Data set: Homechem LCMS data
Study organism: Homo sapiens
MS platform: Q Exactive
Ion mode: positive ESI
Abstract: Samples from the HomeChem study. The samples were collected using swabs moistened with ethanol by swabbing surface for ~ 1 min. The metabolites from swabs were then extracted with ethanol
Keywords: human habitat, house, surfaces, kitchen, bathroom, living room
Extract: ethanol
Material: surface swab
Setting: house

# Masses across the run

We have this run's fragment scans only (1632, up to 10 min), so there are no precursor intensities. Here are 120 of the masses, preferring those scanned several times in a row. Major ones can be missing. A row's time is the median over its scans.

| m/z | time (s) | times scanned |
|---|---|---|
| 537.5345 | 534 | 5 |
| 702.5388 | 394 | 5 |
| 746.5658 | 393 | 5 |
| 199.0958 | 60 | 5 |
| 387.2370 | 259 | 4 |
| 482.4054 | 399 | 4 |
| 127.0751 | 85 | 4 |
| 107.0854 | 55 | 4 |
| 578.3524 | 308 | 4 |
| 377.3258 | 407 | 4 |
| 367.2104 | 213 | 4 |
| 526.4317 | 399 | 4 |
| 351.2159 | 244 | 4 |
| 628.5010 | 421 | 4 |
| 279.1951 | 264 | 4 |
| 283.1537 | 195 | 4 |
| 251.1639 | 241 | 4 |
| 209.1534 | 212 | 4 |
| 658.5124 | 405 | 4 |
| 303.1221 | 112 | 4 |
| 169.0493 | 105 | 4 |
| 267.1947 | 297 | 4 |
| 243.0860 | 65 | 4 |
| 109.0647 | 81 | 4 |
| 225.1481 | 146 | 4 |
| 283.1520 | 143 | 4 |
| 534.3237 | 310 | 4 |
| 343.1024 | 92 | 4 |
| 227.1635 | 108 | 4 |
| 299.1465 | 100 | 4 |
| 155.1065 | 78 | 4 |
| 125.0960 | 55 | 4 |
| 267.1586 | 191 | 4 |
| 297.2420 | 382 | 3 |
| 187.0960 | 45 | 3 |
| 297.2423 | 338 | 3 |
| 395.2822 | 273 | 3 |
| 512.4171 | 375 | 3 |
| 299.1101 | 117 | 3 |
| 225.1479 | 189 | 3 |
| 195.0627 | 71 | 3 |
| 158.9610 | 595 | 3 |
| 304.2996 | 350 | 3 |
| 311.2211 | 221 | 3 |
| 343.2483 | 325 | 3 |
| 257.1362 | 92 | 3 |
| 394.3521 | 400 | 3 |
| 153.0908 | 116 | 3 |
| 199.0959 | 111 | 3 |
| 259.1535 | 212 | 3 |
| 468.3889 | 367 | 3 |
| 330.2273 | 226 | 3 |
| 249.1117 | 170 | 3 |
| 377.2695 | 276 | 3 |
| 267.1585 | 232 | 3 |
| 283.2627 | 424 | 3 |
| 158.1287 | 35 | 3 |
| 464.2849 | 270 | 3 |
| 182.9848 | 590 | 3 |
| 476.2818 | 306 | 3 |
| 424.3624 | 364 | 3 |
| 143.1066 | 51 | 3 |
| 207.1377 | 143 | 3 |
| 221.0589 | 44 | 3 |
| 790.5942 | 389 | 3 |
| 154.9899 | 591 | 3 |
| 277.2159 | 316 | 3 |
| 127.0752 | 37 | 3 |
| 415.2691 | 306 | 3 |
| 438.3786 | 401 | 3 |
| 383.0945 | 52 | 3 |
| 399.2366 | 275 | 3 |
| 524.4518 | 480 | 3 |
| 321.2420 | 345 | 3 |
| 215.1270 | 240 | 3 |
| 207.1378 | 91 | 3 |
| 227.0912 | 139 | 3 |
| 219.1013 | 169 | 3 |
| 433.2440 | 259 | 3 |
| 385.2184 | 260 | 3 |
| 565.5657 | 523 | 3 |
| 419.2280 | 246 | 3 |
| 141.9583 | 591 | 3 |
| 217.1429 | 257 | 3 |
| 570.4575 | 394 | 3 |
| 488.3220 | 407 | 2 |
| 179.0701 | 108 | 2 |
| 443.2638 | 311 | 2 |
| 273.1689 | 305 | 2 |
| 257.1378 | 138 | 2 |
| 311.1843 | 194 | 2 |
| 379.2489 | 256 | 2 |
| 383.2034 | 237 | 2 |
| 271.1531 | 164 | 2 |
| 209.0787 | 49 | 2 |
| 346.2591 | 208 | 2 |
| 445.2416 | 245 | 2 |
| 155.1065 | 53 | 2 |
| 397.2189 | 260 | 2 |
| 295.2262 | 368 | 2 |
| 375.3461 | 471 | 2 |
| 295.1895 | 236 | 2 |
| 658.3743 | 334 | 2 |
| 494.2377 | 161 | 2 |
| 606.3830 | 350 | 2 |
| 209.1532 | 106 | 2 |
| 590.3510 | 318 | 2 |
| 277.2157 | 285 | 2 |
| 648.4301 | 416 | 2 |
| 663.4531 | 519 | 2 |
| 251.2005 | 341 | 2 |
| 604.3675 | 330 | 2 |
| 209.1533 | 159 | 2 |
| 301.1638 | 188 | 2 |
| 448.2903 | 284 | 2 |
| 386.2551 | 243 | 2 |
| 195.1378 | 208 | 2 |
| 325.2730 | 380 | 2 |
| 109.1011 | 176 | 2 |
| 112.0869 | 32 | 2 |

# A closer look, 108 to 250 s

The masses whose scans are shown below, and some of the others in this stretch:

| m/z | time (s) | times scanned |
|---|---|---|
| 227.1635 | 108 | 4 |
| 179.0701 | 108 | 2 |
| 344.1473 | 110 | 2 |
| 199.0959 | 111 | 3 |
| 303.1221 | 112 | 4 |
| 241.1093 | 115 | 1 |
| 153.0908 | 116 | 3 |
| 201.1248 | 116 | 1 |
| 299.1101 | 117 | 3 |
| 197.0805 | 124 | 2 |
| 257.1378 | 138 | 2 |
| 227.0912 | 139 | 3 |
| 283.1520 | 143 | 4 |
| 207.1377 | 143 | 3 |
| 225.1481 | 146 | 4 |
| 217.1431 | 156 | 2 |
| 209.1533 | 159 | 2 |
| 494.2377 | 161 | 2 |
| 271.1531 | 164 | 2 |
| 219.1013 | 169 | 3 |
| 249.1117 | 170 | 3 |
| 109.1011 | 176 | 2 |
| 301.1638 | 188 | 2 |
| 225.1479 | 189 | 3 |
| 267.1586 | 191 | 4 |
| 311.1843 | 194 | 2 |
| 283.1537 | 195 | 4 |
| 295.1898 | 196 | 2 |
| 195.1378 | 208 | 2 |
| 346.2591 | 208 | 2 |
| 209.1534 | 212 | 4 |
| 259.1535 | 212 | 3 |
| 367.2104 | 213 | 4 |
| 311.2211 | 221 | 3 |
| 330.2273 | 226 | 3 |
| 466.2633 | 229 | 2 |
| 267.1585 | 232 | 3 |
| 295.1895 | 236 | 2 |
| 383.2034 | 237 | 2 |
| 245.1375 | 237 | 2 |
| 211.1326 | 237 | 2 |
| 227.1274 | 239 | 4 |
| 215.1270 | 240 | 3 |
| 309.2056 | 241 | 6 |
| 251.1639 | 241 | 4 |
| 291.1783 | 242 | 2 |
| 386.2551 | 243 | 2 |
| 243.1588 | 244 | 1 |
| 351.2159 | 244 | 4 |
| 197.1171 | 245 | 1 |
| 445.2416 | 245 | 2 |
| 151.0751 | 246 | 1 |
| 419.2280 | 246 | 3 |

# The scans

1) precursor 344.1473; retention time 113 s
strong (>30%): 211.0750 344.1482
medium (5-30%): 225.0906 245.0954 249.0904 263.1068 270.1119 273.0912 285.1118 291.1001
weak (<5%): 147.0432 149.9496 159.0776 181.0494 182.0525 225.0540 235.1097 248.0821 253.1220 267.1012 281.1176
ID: Tentative composition C19H22NO5+. Confidence 0.84.
Peaks:
  211.0750: C14H11O2+
  225.0906: C15H13O2+
  245.0954: C18H13O+
  249.0904: C17H13O2+
  263.1068: C18H15O2+
  270.1119: C16H16NO3+
  273.0912: C19H13O2+
  285.1118: C17H17O4+
  291.1001: C19H15O3+
  344.1482: C19H22NO5+ precursor

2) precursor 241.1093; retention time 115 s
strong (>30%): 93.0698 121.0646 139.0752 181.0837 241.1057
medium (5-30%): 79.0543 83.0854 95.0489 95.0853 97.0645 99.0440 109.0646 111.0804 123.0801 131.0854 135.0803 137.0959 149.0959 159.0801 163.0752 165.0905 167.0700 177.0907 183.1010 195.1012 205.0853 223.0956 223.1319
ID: By mass alone: 149.0959 C10H13O+, 137.0959 C9H13O+, 131.0854 C10H11+, 121.0646 C8H9O+, 111.0804 C7H11O+, 109.0646 C7H9O+, 97.0645 C6H9O+, 95.0853 C7H11+, 95.0489 C6H7O+, 93.0698 C7H9+, 83.0854 C6H11+, 79.0543 C6H7+. No confident formula. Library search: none.

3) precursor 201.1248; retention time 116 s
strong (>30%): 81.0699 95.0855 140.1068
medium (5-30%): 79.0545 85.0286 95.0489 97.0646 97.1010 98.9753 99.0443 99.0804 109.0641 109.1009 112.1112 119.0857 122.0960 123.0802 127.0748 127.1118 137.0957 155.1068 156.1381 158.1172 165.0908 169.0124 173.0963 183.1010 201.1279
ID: By mass alone: 158.1172 C8H16NO2+, 155.1068 C9H15O2+, 140.1068 C8H14NO+, 137.0957 C9H13O+, 127.1118 C8H15O+, 122.0960 C8H12N+, 119.0857 C9H11+, 109.1009 C8H13+, 99.0804 C6H11O+, 99.0443 C5H7O2+, 97.1010 C7H13+, 97.0646 C6H9O+, 95.0855 C7H11+, 95.0489 C6H7O+, 85.0286 C4H5O2+, 81.0699 C6H9+, 79.0545 C6H7+. No confident formula. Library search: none.

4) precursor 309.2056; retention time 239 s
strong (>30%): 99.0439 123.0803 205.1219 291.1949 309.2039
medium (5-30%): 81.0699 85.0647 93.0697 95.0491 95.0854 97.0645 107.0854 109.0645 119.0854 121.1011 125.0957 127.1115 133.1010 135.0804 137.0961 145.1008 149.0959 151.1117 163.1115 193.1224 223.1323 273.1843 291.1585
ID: Ion formula C18H29O4+; adduct and structure open. Confidence 1.00.
Peaks:
  81.0699: C6H9+
  85.0647: C5H9O+
  93.0697: C7H9+
  95.0491: C6H7O+
  95.0854: C7H11+
  97.0645: C6H9O+
  99.0439: C5H7O2+
  107.0854: C8H11+
  109.0645: C7H9O+
  119.0854: C9H11+
  121.1011: C9H13+
  127.1115: C8H15O+
  133.1010: C10H13+
  137.0961: C9H13O+
  145.1008: C11H13+
  149.0959: C10H13O+
  151.1117: C10H15O+
  163.1115: C11H15O+
  193.1224: C12H17O2+
  205.1219: C13H17O2+
  223.1323: C13H19O3+
  273.1843: C18H25O2+
  291.1949: C18H27O3+
  309.2039: C18H29O4+ precursor

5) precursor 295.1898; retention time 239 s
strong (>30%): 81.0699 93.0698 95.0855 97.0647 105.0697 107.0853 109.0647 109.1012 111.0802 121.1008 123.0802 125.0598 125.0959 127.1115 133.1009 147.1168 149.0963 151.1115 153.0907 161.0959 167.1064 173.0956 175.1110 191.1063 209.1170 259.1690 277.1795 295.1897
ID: Ion formula C17H27O4+; adduct and structure open. Confidence 0.99.
Ranked candidates for C17H26O4 [M+H]+:
  Phytuberin, CC(=O)OC(C)(C)C1CCC2(C)COC3(C)C=COC23C1 (0.06)
  CCC1=C(C)OC2OC3(C)CCC4C(C)CCC1C24OO3 (0.04)
  none of these (0.90)
Peaks:
  81.0699: C6H9+
  93.0698: C7H9+
  95.0855: C7H11+
  97.0647: C6H9O+
  105.0697: C8H9+
  107.0853: C8H11+
  109.0647: C7H9O+
  109.1012: C8H13+
  111.0802: C7H11O+
  121.1008: C9H13+
  125.0598: C7H9O2+
  127.1115: C8H15O+
  133.1009: C10H13+
  147.1168: C11H15+
  149.0963: C10H13O+
  151.1115: C10H15O+
  153.0907: C9H13O2+
  161.0959: C11H13O+
  167.1064: C10H15O2+
  175.1110: C12H15O+
  191.1063: C12H15O2+
  209.1170: C12H17O3+
  259.1690: C17H23O2+
  277.1795: C17H25O3+
  295.1897: C17H27O4+ precursor

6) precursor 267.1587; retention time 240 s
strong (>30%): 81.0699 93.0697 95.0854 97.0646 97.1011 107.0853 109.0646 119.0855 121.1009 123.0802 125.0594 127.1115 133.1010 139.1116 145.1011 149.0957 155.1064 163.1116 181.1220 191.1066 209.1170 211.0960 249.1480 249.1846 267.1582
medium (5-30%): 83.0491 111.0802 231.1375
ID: Ion formula C15H23O4+; adduct and structure open. Confidence 1.00.
Peaks:
  81.0699: C6H9+
  83.0491: C5H7O+
  93.0697: C7H9+
  95.0854: C7H11+
  97.0646: C6H9O+
  97.1011: C7H13+
  107.0853: C8H11+
  109.0646: C7H9O+
  111.0802: C7H11O+
  119.0855: C9H11+
  121.1009: C9H13+
  125.0594: C7H9O2+
  127.1115: C8H15O+
  133.1010: C10H13+
  139.1116: C9H15O+
  145.1011: C11H13+
  149.0957: C10H13O+
  155.1064: C9H15O2+
  163.1116: C11H15O+
  181.1220: C11H17O2+
  191.1066: C12H15O2+
  209.1170: C12H17O3+
  211.0960: C11H15O4+
  231.1375: C15H19O2+
  249.1480: C15H21O3+
  267.1582: C15H23O4+ precursor

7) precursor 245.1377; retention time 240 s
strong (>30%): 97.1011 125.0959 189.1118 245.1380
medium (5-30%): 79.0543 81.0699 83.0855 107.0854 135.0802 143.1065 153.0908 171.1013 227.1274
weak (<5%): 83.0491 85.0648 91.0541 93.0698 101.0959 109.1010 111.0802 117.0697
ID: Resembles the [M+H]+ spectrum of Diethyl 2-methyl-3-oxosuccinate (CCOC(=O)C(=O)C(C)C(=O)OCC, m/z 203.0914); the precursor differs by +C3H6. Likely C12H20O5, observed as [M+H]+. The link is tentative.
Peaks:
  79.0543: C6H7+
  81.0699: C6H9+
  83.0855: C6H11+
  93.0698: C7H9+
  97.1011: C7H13+
  101.0959: C6H13O+
  107.0854: C8H11+
  109.1010: C8H13+
  111.0802: C7H11O+
  153.0908: C9H13O2+
  171.1013: C9H15O3+
  189.1118: C9H17O4+
  245.1380: C12H21O5+ precursor

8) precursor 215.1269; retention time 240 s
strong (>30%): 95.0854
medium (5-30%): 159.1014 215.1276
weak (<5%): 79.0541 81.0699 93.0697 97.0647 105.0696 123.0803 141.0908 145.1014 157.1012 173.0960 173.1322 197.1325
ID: C11H19O4+; most likely C11H18O4 as [M+H]+. No structure assigned. Confidence 0.90.
Peaks:
  95.0854: C7H11+
  141.0908: C8H13O2+
  159.1014: C8H15O3+
  215.1276: C11H19O4+ precursor

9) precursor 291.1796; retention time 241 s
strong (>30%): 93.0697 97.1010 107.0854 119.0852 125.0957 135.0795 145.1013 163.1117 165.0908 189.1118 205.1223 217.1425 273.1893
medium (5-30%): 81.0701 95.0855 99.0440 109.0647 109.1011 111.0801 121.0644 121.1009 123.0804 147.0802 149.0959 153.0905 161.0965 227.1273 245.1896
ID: C14H27O6+; most likely C14H26O6 as [M+H]+. No structure assigned. Confidence 0.98.
Peaks:
  81.0701: C6H9+
  93.0697: C7H9+
  95.0855: C7H11+
  97.1010: C7H13+
  99.0440: C5H7O2+
  107.0854: C8H11+
  109.0647: C7H9O+
  109.1011: C8H13+
  111.0801: C7H11O+
  119.0852: C9H11+
  121.0644: C8H9O+
  121.1009: C9H13+
  145.1013: C11H13+
  147.0802: C10H11O+
  149.0959: C10H13O+
  153.0905: C9H13O2+
  161.0965: C11H13O+
  163.1117: C11H15O+
  189.1118: C9H17O4+
  205.1223: C13H17O2+
  217.1425: C11H21O4+
  227.1273: C12H19O4+

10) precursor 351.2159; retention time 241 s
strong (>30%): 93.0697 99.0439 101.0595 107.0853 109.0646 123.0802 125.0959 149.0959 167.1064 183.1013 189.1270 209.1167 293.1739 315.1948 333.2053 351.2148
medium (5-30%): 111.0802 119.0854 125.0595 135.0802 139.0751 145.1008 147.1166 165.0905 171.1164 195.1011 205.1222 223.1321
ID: Ion formula C20H31O5+; adduct and structure open. Confidence 1.00.
Peaks:
  93.0697: C7H9+
  99.0439: C5H7O2+
  101.0595: C5H9O2+
  107.0853: C8H11+
  109.0646: C7H9O+
  111.0802: C7H11O+
  119.0854: C9H11+
  125.0595: C7H9O2+
  139.0751: C8H11O2+
  145.1008: C11H13+
  147.1166: C11H15+
  149.0959: C10H13O+
  165.0905: C10H13O2+
  167.1064: C10H15O2+
  171.1164: C13H15+
  183.1013: C10H15O3+
  189.1270: C13H17O+
  195.1011: C11H15O3+
  205.1222: C13H17O2+
  209.1167: C12H17O3+
  223.1321: C13H19O3+
  293.1739: C17H25O4+
  315.1948: C20H27O3+
  333.2053: C20H29O4+
  351.2148: C20H31O5+ precursor

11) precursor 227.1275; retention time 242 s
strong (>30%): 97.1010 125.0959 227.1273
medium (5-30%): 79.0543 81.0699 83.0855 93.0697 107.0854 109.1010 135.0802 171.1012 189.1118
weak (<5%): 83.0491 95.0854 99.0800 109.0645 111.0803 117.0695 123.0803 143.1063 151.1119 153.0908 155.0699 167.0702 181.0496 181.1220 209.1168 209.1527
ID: Ion formula C12H19O4+; adduct and structure open. Confidence 1.00.
Peaks:
  79.0543: C6H7+
  81.0699: C6H9+
  83.0491: C5H7O+
  83.0855: C6H11+
  93.0697: C7H9+
  95.0854: C7H11+
  97.1010: C7H13+
  99.0800: C6H11O+
  107.0854: C8H11+
  109.0645: C7H9O+
  109.1010: C8H13+
  111.0803: C7H11O+
  117.0695: C9H9+
  143.1063: C8H15O2+
  151.1119: C10H15O+
  153.0908: C9H13O2+
  155.0699: C8H11O3+
  167.0702: C9H11O3+
  171.1012: C9H15O3+
  181.1220: C11H17O2+
  189.1118: C9H17O4+
  209.1168: C12H17O3+
  227.1273: C12H19O4+ precursor

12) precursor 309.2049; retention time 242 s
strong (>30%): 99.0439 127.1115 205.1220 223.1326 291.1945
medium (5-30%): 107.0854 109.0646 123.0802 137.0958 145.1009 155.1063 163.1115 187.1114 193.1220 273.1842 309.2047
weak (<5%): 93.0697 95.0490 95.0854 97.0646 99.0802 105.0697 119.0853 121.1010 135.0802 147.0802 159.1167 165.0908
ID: Ion formula C18H29O4+; adduct and structure open. Confidence 0.99.
Peaks:
  93.0697: C7H9+
  95.0854: C7H11+
  97.0646: C6H9O+
  99.0439: C5H7O2+
  107.0854: C8H11+
  109.0646: C7H9O+
  119.0853: C9H11+
  127.1115: C8H15O+
  137.0958: C9H13O+
  145.1009: C11H13+
  147.0802: C10H11O+
  155.1063: C9H15O2+
  159.1167: C12H15+
  163.1115: C11H15O+
  193.1220: C12H17O2+
  205.1220: C13H17O2+
  223.1326: C13H19O3+
  273.1842: C18H25O2+
  291.1945: C18H27O3+
  309.2047: C18H29O4+ precursor

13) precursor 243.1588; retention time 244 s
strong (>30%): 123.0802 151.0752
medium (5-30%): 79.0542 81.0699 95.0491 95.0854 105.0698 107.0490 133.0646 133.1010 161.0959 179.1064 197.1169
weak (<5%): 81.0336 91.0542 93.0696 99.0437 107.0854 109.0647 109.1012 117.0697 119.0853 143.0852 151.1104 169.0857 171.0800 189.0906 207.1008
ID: C13H23O4+; most likely C13H22O4 as [M+H]+. No structure assigned. Confidence 0.90.
Peaks:
  79.0542: C6H7+
  81.0699: C6H9+
  91.0542: C7H7+
  95.0491: C6H7O+
  95.0854: C7H11+
  105.0698: C8H9+
  107.0490: C7H7O+
  119.0853: C9H11+
  133.0646: C9H9O+
  133.1010: C10H13+
  161.0959: C11H13O+
  179.1064: C11H15O2+
  197.1169: C11H17O3+

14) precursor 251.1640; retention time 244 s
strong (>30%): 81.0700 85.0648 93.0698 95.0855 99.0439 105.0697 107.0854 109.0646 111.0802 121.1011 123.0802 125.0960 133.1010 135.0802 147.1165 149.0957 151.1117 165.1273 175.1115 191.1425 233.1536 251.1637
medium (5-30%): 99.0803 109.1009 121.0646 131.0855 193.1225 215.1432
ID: Ion formula C15H23O3+; adduct and structure open. Confidence 1.00.
Peaks:
  81.0700: C6H9+
  85.0648: C5H9O+
  93.0698: C7H9+
  95.0855: C7H11+
  99.0439: C5H7O2+
  99.0803: C6H11O+
  105.0697: C8H9+
  107.0854: C8H11+
  109.0646: C7H9O+
  109.1009: C8H13+
  111.0802: C7H11O+
  121.0646: C8H9O+
  121.1011: C9H13+
  131.0855: C10H11+
  133.1010: C10H13+
  147.1165: C11H15+
  149.0957: C10H13O+
  151.1117: C10H15O+
  165.1273: C11H17O+
  175.1115: C12H15O+
  191.1425: C13H19O+
  193.1225: C12H17O2+
  215.1432: C15H19O+
  233.1536: C15H21O2+
  251.1637: C15H23O3+ precursor

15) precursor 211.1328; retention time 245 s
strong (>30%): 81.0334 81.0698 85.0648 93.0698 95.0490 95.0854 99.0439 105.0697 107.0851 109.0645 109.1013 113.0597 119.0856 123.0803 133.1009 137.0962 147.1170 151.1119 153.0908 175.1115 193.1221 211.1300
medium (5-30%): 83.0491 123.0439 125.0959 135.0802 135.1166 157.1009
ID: Ion formula C12H19O3+; adduct and structure open. Confidence 1.00.
Peaks:
  81.0334: C5H5O+
  81.0698: C6H9+
  83.0491: C5H7O+
  85.0648: C5H9O+
  93.0698: C7H9+
  95.0490: C6H7O+
  95.0854: C7H11+
  99.0439: C5H7O2+
  105.0697: C8H9+
  107.0851: C8H11+
  109.0645: C7H9O+
  109.1013: C8H13+
  113.0597: C6H9O2+
  119.0856: C9H11+
  123.0439: C7H7O2+
  133.1009: C10H13+
  135.1166: C10H15+
  137.0962: C9H13O+
  147.1170: C11H15+
  151.1119: C10H15O+
  153.0908: C9H13O2+
  157.1009: C12H13+
  175.1115: C12H15O+
  193.1221: C12H17O2+

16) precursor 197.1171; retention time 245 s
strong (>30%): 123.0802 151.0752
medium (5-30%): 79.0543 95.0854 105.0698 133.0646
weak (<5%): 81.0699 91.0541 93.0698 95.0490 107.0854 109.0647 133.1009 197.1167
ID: Elutes with scan 8, and the two masses fit one molecule, C11H18O4, as [M+H]+ there and [M+H-H2O]+ here. That would make the ion C11H17O3+.
Peaks:
  79.0543: C6H7+
  95.0854: C7H11+
  105.0698: C8H9+
  133.0646: C9H9O+
  151.0752: C9H11O2+
  197.1167: C11H17O3+ precursor

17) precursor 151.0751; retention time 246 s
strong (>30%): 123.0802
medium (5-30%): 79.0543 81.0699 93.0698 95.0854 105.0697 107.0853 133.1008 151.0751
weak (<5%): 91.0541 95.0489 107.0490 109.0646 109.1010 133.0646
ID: Ion formula C9H11O2+; adduct and structure open. Confidence 1.00.
Peaks:
  79.0543: C6H7+
  81.0699: C6H9+
  91.0541: C7H7+
  93.0698: C7H9+
  95.0854: C7H11+
  105.0697: C8H9+
  107.0853: C8H11+
  133.0646: C9H9O+
  151.0751: C9H11O2+ precursor

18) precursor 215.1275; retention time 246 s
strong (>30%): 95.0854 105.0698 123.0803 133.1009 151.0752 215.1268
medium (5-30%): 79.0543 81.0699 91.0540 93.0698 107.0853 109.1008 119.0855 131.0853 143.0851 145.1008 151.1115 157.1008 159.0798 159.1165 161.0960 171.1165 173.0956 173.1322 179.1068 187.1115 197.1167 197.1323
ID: C11H19O4+; most likely C11H18O4 as [M+H]+. No structure assigned. Confidence 0.93.
Peaks:
  79.0543: C6H7+
  81.0699: C6H9+
  91.0540: C7H7+
  93.0698: C7H9+
  95.0854: C7H11+
  105.0698: C8H9+
  107.0853: C8H11+
  109.1008: C8H13+
  119.0855: C9H11+
  131.0853: C10H11+
  133.1009: C10H13+
  143.0851: C11H11+
  151.0752: C9H11O2+
  151.1115: C10H15O+
  161.0960: C11H13O+
  179.1068: C11H15O2+
  197.1167: C11H17O3+
  215.1268: C11H19O4+ precursor

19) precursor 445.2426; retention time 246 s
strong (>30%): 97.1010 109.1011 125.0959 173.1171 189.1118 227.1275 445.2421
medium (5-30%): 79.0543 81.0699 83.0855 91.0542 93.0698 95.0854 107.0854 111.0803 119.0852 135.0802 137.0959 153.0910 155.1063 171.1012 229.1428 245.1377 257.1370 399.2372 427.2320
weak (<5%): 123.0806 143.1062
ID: Tentative composition C22H37O9+. Confidence 0.88.
Peaks:
  79.0543: C6H7+
  81.0699: C6H9+
  83.0855: C6H11+
  91.0542: C7H7+
  93.0698: C7H9+
  95.0854: C7H11+
  97.1010: C7H13+
  107.0854: C8H11+
  109.1011: C8H13+
  111.0803: C7H11O+
  119.0852: C9H11+
  137.0959: C9H13O+
  153.0910: C9H13O2+
  155.1063: C9H15O2+
  171.1012: C9H15O3+
  173.1171: C9H17O3+
  189.1118: C9H17O4+
  227.1275: C12H19O4+
  229.1428: C12H21O4+
  245.1377: C12H21O5+
  257.1370: C13H21O5+
  399.2372: C21H35O7+
  427.2320: C22H35O8+
  445.2421: C22H37O9+ precursor

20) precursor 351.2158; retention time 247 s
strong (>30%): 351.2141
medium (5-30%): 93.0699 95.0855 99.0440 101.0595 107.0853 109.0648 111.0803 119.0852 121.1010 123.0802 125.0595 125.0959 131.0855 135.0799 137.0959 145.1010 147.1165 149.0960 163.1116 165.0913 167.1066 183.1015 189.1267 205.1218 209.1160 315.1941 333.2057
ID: Ion formula C20H31O5+; adduct and structure open. Confidence 1.00.
Peaks:
  93.0699: C7H9+
  95.0855: C7H11+
  99.0440: C5H7O2+
  101.0595: C5H9O2+
  107.0853: C8H11+
  109.0648: C7H9O+
  111.0803: C7H11O+
  119.0852: C9H11+
  121.1010: C9H13+
  125.0595: C7H9O2+
  131.0855: C10H11+
  137.0959: C9H13O+
  145.1010: C11H13+
  147.1165: C11H15+
  149.0960: C10H13O+
  163.1116: C11H15O+
  165.0913: C10H13O2+
  167.1066: C10H15O2+
  183.1015: C10H15O3+
  189.1267: C13H17O+
  205.1218: C13H17O2+
  209.1160: C12H17O3+
  315.1941: C20H27O3+
  333.2057: C20H29O4+
  351.2141: C20H31O5+ precursor

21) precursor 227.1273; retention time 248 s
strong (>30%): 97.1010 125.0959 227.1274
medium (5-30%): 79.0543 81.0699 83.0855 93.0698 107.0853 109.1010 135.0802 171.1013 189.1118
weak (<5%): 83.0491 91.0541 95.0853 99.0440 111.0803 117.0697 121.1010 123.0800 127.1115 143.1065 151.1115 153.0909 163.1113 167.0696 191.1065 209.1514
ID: Ion formula C12H19O4+; adduct and structure open. Possibly formed in the source. Confidence 1.00.
Peaks:
  79.0543: C6H7+
  81.0699: C6H9+
  83.0491: C5H7O+
  83.0855: C6H11+
  93.0698: C7H9+
  97.1010: C7H13+
  107.0853: C8H11+
  109.1010: C8H13+
  117.0697: C9H9+
  143.1065: C8H15O2+
  151.1115: C10H15O+
  153.0909: C9H13O2+
  171.1013: C9H15O3+
  189.1118: C9H17O4+
  227.1274: C12H19O4+ precursor

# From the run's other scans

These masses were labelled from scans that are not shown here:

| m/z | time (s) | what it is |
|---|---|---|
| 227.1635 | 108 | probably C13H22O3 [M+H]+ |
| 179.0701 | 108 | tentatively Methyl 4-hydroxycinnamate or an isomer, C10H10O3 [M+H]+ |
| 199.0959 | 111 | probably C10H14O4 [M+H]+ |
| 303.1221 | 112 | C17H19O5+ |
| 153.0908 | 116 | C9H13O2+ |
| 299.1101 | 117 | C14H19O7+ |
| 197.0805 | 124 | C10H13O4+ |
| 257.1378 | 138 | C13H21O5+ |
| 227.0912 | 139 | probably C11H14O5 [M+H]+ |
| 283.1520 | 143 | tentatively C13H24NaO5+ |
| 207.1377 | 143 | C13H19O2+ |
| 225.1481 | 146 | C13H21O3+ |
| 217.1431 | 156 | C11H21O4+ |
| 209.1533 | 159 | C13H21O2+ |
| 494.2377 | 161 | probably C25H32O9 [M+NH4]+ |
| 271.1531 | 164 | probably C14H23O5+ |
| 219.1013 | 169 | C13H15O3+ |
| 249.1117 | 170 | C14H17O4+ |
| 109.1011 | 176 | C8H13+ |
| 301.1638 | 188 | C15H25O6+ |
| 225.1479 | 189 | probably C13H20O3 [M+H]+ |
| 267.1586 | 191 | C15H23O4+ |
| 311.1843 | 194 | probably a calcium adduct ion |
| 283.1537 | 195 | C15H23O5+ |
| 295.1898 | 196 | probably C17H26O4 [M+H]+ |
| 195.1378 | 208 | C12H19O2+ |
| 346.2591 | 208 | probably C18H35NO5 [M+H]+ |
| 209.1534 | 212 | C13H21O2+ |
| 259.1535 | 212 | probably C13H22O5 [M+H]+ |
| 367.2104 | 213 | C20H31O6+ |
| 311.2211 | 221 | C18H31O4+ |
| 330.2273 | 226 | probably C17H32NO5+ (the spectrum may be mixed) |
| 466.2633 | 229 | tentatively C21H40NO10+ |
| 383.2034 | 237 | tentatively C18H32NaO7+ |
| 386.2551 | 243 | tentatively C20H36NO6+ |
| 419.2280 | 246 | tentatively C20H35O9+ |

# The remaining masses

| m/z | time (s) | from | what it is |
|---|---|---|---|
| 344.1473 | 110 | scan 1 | tentatively C19H22NO5+ |
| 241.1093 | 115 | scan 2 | no label |
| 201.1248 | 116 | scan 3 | no label |
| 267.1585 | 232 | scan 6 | C15H23O4+ |
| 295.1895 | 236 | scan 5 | C17H27O4+ |
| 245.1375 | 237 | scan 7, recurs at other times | probably C12H20O5 [M+H]+ (perhaps background, or a peak's tail) |
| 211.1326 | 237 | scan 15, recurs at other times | C12H19O3+ (perhaps background, or a peak's tail) |
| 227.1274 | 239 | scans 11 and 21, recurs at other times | C12H19O4+ (perhaps background, or a peak's tail) |
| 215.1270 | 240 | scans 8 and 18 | probably C11H18O4 [M+H]+ |
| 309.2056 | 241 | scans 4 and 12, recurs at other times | C18H29O4+ (perhaps background, or a peak's tail) |
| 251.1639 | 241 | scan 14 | C15H23O3+ |
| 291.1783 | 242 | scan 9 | probably C14H26O6 [M+H]+ |
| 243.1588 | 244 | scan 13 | probably C13H22O4 [M+H]+ |
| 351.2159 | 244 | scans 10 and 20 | C20H31O5+ |
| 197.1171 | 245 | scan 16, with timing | probably [M+H-H2O]+ of the molecule that gives 215.1270 (C11H18O4) |
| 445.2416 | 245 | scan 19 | tentatively C22H37O9+ |
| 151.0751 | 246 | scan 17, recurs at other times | C9H11O2+ (perhaps background, or a peak's tail) |

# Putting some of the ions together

- At 240 s, 2 masses probably come from one molecule, C11H18O4: 215.1270 [M+H]+ and 197.1171 [M+H-H2O]+.